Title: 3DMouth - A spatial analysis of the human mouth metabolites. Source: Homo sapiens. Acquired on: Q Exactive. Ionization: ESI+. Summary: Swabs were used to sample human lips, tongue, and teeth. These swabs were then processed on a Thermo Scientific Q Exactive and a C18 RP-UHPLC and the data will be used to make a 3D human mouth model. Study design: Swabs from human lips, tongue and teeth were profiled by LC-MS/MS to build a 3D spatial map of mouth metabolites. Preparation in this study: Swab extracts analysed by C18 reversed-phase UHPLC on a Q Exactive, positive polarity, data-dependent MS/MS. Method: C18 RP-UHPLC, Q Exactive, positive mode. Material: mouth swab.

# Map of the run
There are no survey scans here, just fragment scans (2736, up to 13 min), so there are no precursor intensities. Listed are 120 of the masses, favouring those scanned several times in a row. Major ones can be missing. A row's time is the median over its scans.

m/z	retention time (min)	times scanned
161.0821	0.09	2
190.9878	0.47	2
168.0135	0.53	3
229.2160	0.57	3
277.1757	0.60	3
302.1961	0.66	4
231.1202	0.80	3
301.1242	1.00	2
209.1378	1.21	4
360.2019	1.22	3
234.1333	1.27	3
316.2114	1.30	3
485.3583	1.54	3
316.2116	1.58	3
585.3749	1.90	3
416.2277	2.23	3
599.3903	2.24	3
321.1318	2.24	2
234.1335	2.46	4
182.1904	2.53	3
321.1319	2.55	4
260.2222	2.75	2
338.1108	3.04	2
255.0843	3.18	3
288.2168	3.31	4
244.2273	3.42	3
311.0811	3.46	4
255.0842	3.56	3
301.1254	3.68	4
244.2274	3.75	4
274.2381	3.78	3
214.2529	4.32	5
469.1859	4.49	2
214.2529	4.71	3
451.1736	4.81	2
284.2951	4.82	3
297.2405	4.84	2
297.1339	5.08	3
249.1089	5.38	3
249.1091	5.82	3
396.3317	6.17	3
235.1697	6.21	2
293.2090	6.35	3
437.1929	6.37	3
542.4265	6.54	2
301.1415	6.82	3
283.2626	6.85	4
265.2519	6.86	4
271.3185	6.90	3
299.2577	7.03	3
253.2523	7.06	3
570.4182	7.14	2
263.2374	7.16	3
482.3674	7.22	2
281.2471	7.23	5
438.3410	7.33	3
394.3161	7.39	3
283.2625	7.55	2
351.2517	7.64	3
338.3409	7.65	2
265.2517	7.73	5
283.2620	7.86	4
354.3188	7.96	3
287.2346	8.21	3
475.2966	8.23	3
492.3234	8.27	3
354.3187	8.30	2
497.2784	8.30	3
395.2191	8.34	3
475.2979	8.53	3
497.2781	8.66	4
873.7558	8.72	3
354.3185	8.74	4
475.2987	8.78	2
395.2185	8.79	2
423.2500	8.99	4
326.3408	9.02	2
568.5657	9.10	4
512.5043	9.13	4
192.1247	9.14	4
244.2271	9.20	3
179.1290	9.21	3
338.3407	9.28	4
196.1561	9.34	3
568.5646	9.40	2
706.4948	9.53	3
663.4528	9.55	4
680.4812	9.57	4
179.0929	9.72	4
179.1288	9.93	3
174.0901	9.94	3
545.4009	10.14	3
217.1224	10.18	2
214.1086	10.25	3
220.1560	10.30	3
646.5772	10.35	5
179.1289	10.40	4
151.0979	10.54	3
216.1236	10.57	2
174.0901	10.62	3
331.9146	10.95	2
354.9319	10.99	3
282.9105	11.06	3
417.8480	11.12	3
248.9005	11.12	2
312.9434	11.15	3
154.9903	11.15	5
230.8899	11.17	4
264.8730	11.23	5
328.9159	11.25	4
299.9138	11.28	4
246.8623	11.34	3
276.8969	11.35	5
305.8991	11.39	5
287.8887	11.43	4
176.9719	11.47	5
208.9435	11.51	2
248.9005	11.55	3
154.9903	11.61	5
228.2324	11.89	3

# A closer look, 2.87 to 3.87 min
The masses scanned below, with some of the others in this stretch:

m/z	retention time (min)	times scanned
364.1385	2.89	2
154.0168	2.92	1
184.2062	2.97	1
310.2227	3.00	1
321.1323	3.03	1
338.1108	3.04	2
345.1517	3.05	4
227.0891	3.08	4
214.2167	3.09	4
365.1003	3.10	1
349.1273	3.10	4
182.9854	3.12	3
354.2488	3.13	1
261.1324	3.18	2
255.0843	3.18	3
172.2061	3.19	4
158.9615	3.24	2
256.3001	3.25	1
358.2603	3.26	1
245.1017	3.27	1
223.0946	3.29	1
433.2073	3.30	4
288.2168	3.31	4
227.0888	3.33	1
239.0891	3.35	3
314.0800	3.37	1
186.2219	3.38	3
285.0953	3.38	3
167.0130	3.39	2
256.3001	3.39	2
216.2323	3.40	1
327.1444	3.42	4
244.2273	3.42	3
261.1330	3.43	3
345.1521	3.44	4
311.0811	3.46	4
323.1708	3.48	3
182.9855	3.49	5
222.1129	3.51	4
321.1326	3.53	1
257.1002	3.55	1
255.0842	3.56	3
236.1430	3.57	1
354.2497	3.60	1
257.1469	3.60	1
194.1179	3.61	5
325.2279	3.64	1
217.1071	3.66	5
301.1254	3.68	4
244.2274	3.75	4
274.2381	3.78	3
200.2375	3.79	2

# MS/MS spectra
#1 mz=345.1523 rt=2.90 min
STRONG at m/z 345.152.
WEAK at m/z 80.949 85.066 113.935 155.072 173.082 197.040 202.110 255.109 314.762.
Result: Best ion formula, uncertain: C16H25O8+. The call may need more than this one scan. (p = 0.52).
Annotated peaks:
345.152: C16H25O8+ precursor
255.109: C9H19O8+ (loss of C7H6)
173.082: C8H13O4+ (loss of C8H12O4)
155.072: C8H11O3+ (loss of C8H14O5)
85.066: C5H9O+

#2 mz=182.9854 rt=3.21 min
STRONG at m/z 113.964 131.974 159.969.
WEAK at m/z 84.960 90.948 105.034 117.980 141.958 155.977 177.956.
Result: Likely inorganic or metal-containing ion. (p = 0.80)

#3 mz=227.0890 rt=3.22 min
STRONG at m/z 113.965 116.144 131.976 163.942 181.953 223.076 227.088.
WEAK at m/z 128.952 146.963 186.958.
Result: Not annotated.

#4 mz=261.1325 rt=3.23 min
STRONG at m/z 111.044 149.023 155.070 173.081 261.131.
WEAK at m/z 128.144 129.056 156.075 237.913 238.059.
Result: Probably not a sample metabolite as such: magnesium adduct ion, MgC12H19N3O2+. (p = 0.65)

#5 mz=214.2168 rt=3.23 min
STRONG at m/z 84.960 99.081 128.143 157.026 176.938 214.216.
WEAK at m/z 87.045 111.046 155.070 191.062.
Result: Ion C13H28NO+, likely [M+H]+ of C13H27NO; structure open. Some main peaks are unassigned, so the spectrum may be mixed.

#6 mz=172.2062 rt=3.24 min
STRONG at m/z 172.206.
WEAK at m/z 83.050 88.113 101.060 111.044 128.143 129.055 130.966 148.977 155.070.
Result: Best ion formula, uncertain: C11H26N+. The call may need more than this one scan.

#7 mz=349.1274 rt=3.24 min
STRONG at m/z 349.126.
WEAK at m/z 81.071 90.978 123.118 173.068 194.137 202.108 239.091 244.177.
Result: Fragments with one fitting formula: 123.118 C9H15+, 81.071 C6H9+.

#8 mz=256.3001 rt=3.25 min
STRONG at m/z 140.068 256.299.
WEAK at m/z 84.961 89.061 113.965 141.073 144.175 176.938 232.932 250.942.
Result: Best ion formula, uncertain: C17H38N+. The call may need more than this one scan.

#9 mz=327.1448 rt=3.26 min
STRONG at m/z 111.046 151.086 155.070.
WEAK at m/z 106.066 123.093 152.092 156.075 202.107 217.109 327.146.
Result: Best ion formula, uncertain: C14H24NaO7+. Another ion of the same compound would help confirm this. Some main peaks are unassigned, so the spectrum may be mixed.

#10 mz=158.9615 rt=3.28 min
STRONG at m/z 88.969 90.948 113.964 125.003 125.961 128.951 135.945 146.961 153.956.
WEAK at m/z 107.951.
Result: Likely salt cluster ion. (p = 0.80)

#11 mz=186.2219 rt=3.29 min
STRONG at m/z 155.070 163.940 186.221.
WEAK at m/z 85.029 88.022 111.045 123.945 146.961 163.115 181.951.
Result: Ion formula C12H28N+; adduct and structure open. Possibly formed in the source. Some main peaks are unassigned, so the spectrum may be mixed.

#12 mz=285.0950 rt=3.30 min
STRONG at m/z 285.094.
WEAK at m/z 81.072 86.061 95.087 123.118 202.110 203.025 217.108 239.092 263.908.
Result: Best ion formula, uncertain: C11H18NaO7+. Another ion of the same compound would help confirm this. (p = 0.84).
Annotated peaks:
285.094: C11H18NaO7+ precursor
239.092: C10H16NaO5+ (loss of CH2O2)
217.108: C10H17O5+ (loss of CHNaO2)
123.118: C9H15+ (loss of C2H3NaO7)
95.087: C7H11+ (loss of C4H7NaO7)
81.072: C6H9+

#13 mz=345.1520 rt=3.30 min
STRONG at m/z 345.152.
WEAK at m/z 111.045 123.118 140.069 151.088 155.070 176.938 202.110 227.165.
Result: Best ion formula, uncertain: C16H25O8+. This scan alone may not settle the call. (p = 0.64).
Annotated peaks:
345.152: C16H25O8+ precursor
227.165: C13H23O3+ (loss of C3H2O5)
155.070: C8H11O3+ (loss of C8H14O5)
123.118: C9H15+
111.045: C6H7O2+

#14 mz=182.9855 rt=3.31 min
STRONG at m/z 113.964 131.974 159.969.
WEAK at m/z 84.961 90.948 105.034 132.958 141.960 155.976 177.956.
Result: Likely inorganic or metal-containing ion. (p = 0.80)

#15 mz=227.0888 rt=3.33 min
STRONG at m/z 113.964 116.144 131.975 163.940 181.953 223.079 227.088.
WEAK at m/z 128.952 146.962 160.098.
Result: Best ion formula, uncertain: C9H16NaO5+. The call may need more than this one scan. Some main peaks are unassigned, so the spectrum may be mixed.

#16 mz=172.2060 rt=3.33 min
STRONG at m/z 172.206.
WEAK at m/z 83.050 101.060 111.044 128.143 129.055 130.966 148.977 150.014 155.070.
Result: Best ion formula, uncertain: C11H26N+. The call may need more than this one scan.

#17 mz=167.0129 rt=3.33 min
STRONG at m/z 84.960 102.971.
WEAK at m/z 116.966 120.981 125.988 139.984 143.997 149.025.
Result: Likely inorganic or metal-containing ion. (p = 0.80)

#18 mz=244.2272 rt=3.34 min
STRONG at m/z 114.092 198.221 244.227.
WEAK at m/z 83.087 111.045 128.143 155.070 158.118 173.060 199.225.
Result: Ion C14H30NO2+, likely [M+H]+ of C14H29NO2; structure open. (p = 0.91). Likely class: Carboxylic acids and derivatives. This scan alone may not settle the call.
Annotated peaks:
244.227: C14H30NO2+ precursor
198.221: C13H28N+ (loss of CH2O2)
158.118: C8H16NO2+ (loss of C6H14)
128.143: C8H18N+ (loss of C6H12O2)
114.092: C6H12NO+ (loss of C8H18O)
83.087: C6H11+ (loss of C8H19NO2)

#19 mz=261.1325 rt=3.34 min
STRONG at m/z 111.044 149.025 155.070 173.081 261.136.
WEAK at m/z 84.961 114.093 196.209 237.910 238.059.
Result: Probably not a sample metabolite as such: magnesium adduct ion, MgC12H19N3O2+. (p = 0.65)

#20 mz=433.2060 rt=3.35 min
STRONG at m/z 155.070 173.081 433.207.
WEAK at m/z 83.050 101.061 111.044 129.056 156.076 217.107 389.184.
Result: Tentatively 1,4,7,14,17,20-hexaoxacyclohexacosane-8,13,21,26-tetrone, O=C1CCCCC(=O)OCCOCCOC(=O)CCCCC(=O)OCCOCCO1 (C20H32O10, [M+H]+). (p = 0.66). Likely class: Carboxylic acids and derivatives.
Annotated peaks:
433.207: C20H33O10+ precursor
217.107: C10H17O5+
173.081: C8H13O4+
155.070: C8H11O3+
111.044: C6H7O2+
83.050: C5H7O+
Ranked candidates for C20H32O10 [M+H]+:
1,4,7,14,17,20-hexaoxacyclohexacosane-8,13,21,26-tetrone, O=C1CCCCC(=O)OCCOCCOC(=O)CCCCC(=O)OCCOCCO1: 0.66
other: 0.34

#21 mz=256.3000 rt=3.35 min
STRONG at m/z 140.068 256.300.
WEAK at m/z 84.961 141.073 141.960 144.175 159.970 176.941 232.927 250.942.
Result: Best ion formula, uncertain: C17H38N+. The call may need more than this one scan.

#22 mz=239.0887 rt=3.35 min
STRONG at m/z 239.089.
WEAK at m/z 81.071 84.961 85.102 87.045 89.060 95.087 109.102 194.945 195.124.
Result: Tentatively Lactone G (AA-DEG), O=C1CCCCC(=O)OCCOCCO1 (C10H16O5, [M+Na]+). Another ion of the same compound would help confirm this. (p = 0.58).
Annotated peaks:
239.089: C10H16NaO5+ precursor
109.102: C8H13+ (loss of C2H3NaO5)
95.087: C7H11+ (loss of C3H5NaO5)
89.060: C4H9O2+ (loss of C6H7NaO3)
87.045: C4H7O2+ (loss of C6H9NaO3)
85.102: C6H13+ (loss of C4H3NaO5)
81.071: C6H9+ (loss of C4H7NaO5)

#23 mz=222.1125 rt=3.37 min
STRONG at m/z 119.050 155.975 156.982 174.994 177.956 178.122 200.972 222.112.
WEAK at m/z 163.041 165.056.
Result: Ion formula C12H16NO3+; adduct and structure open. Some main peaks are unassigned, so the spectrum may be mixed.

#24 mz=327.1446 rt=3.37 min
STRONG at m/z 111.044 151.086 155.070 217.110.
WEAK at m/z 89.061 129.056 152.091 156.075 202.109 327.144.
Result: Ion C14H24NaO7+, likely [M+Na]+ of C14H24O7; structure open. Another ion of the same compound would help confirm this. (p = 0.71).
Annotated peaks:
327.144: C14H24NaO7+ precursor
129.056: C6H9O3+ (loss of C8H15NaO4)
111.044: C6H7O2+
89.061: C4H9O2+

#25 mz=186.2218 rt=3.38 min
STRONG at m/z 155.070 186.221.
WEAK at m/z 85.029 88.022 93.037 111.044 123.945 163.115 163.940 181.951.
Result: Best ion formula, uncertain: C12H28N+. The call may need more than this one scan.

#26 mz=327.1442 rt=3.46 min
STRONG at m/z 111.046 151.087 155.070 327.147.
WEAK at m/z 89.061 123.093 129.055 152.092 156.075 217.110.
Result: Best ion formula, uncertain: C14H24NaO7+. Another ion of the same compound would help confirm this. (p = 0.73).
Annotated peaks:
217.110: C10H17O5+ (loss of C4H7NaO2)
129.055: C6H9O3+ (loss of C8H15NaO4)
111.046: C6H7O2+
89.061: C4H9O2+

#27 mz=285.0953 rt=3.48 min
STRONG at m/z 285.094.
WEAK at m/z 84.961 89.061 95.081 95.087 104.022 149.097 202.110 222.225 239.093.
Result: Best ion formula, uncertain: C11H18NaO7+. Another ion of the same compound would help confirm this.

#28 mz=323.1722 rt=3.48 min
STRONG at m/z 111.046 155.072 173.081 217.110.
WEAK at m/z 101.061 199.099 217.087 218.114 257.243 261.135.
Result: Ion formula C14H27O8+; adduct and structure open. (p = 0.98). Likely class: Fatty Acyls.
Annotated peaks:
261.135: C12H21O6+ (loss of C2H6O2)
173.081: C8H13O4+ (loss of C6H14O4)
155.072: C8H11O3+
111.046: C6H7O2+

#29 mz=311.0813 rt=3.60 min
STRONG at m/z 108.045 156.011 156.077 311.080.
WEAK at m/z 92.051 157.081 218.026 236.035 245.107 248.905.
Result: C12H14N4O4S, seen as [M+H]+. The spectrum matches Sulfadimethoxine, COc1cc(NS(=O)(=O)c2ccc(N)cc2)nc(OC)n1 (MSI level 2). Belongs to Benzenoids / Benzene and substituted derivatives.
Annotated peaks:
311.080: C12H15N4O4S+ precursor
245.107: C12H13N4O2+ (loss of H2O2S)
156.077: C6H10N3O2+ (*Nc1cc(OC)nc(OC)n1)
156.011: C6H6NO2S+ (*S(=O)(=O)c1ccc(N)cc1)
108.045: C6H6NO+

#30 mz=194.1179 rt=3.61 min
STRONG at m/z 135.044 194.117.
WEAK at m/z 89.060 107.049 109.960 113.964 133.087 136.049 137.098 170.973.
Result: Ion formula C11H16NO2+; adduct and structure open. (p = 0.99).
Annotated peaks:
194.117: C11H16NO2+ precursor
135.044: C8H7O2+ (loss of C3H9N)
107.049: C7H7O+ (loss of C4H9NO)

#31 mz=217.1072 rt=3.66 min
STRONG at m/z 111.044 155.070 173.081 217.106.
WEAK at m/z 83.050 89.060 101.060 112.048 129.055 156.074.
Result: Ion formula C10H17O5+; adduct and structure open. (p = 0.99).
Annotated peaks:
217.106: C10H17O5+ precursor
173.081: C8H13O4+ (loss of C2H4O)
155.070: C8H11O3+ (loss of C2H6O2)
129.055: C6H9O3+ (loss of C4H8O2)
111.044: C6H7O2+ (loss of C4H10O3)
101.060: C5H9O2+ (loss of C5H8O3)
89.060: C4H9O2+ (loss of C6H8O3)
83.050: C5H7O+ (loss of C5H10O4)

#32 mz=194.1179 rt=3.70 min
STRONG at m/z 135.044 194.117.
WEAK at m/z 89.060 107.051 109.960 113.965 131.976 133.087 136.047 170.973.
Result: Ion formula C11H16NO2+; adduct and structure open. (p = 0.99).
Annotated peaks:
194.117: C11H16NO2+ precursor
135.044: C8H7O2+ (loss of C3H9N)
107.051: C7H7O+ (loss of C4H9NO)

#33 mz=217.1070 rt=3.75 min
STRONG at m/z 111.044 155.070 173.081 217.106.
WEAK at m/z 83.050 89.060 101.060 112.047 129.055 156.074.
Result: Ion formula C10H17O5+; adduct and structure open. (p = 0.99).
Annotated peaks:
217.106: C10H17O5+ precursor
173.081: C8H13O4+ (loss of C2H4O)
155.070: C8H11O3+ (loss of C2H6O2)
129.055: C6H9O3+ (loss of C4H8O2)
111.044: C6H7O2+ (loss of C4H10O3)
101.060: C5H9O2+ (loss of C5H8O3)
89.060: C4H9O2+ (loss of C6H8O3)
83.050: C5H7O+ (loss of C5H10O4)

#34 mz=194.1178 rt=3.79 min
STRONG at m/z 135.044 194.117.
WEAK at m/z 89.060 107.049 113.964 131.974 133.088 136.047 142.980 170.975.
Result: Ion formula C11H16NO2+; adduct and structure open. (p = 0.99).
Annotated peaks:
194.117: C11H16NO2+ precursor
135.044: C8H7O2+ (loss of C3H9N)
107.049: C7H7O+ (loss of C4H9NO)

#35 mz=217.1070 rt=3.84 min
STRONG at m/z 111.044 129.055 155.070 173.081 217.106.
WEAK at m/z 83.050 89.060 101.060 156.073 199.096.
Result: Ion formula C10H17O5+; adduct and structure open. (p = 0.99).
Annotated peaks:
217.106: C10H17O5+ precursor
199.096: C10H15O4+ (loss of H2O)
173.081: C8H13O4+ (loss of C2H4O)
155.070: C8H11O3+ (loss of C2H6O2)
129.055: C6H9O3+ (loss of C4H8O2)
111.044: C6H7O2+ (loss of C4H10O3)
101.060: C5H9O2+ (loss of C5H8O3)
89.060: C4H9O2+ (loss of C6H8O3)
83.050: C5H7O+ (loss of C5H10O4)

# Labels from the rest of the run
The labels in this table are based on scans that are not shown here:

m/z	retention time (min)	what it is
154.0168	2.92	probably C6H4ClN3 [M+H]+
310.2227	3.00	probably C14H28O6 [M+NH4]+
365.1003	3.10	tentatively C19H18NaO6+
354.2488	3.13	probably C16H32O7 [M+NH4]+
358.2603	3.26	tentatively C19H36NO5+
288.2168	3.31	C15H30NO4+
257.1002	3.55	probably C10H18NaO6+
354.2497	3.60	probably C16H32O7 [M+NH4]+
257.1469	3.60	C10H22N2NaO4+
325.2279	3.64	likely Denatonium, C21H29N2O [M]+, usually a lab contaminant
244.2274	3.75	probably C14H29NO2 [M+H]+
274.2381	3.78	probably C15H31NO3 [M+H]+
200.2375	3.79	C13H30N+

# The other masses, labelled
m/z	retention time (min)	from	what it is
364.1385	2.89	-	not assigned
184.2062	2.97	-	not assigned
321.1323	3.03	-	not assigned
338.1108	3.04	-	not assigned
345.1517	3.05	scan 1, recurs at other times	tentatively C16H25O8+ (perhaps background, or a peak's tail)
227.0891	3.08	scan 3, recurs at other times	not assigned (perhaps background, or a peak's tail)
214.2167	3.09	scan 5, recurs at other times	probably C13H27NO [M+H]+ (the spectrum may be mixed) (perhaps background, or a peak's tail)
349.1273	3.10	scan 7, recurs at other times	not assigned (perhaps background, or a peak's tail)
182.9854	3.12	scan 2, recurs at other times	probably an inorganic or metal-containing ion (perhaps background, or a peak's tail)
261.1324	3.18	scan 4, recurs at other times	probably a magnesium adduct ion (perhaps background, or a peak's tail)
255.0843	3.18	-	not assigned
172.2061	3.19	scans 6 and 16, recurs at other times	tentatively C11H26N+ (perhaps background, or a peak's tail)
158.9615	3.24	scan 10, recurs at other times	probably a salt cluster ion (perhaps background, or a peak's tail)
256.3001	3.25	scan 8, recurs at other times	tentatively C17H38N+ (perhaps background, or a peak's tail)
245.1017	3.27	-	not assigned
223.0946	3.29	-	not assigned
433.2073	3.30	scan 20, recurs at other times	tentatively 1,4,7,14,17,20-hexaoxacyclohexacosane-8,13,21,26-tetrone, C20H32O10 [M+H]+, usually a lab contaminant (perhaps background, or a peak's tail)
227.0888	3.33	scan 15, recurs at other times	tentatively C9H16NaO5+ (the spectrum may be mixed) (perhaps background, or a peak's tail)
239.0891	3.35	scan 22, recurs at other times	tentatively Lactone G (AA-DEG), C10H16O5 [M+Na]+, usually a lab contaminant (perhaps background, or a peak's tail)
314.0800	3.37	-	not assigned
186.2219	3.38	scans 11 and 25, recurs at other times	probably C12H28N+ (the spectrum may be mixed) (perhaps background, or a peak's tail)
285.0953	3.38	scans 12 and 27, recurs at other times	tentatively C11H18NaO7+ (perhaps background, or a peak's tail)
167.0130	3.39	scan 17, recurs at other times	probably an inorganic or metal-containing ion (perhaps background, or a peak's tail)
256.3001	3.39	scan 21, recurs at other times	tentatively C17H38N+ (perhaps background, or a peak's tail)
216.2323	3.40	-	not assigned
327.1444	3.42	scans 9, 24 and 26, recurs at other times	probably C14H24O7 [M+Na]+ (perhaps background, or a peak's tail)
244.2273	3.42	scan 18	probably C14H29NO2 [M+H]+
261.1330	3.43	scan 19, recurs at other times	probably a magnesium adduct ion (perhaps background, or a peak's tail)
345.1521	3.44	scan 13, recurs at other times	tentatively C16H25O8+ (perhaps background, or a peak's tail)
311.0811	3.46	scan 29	putatively Sulfadimethoxine, C12H14N4O4S [M+H]+, often an added standard
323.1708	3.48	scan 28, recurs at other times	C14H27O8+ (perhaps background, or a peak's tail)
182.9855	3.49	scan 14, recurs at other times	probably an inorganic or metal-containing ion (perhaps background, or a peak's tail)
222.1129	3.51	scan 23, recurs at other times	probably C12H16NO3+ (the spectrum may be mixed) (perhaps background, or a peak's tail)
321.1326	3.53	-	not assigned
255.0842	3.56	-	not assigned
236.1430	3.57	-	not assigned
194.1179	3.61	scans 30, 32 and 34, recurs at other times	C11H16NO2+ (perhaps background, or a peak's tail)
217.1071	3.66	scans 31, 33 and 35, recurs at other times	C10H17O5+ (perhaps background, or a peak's tail)
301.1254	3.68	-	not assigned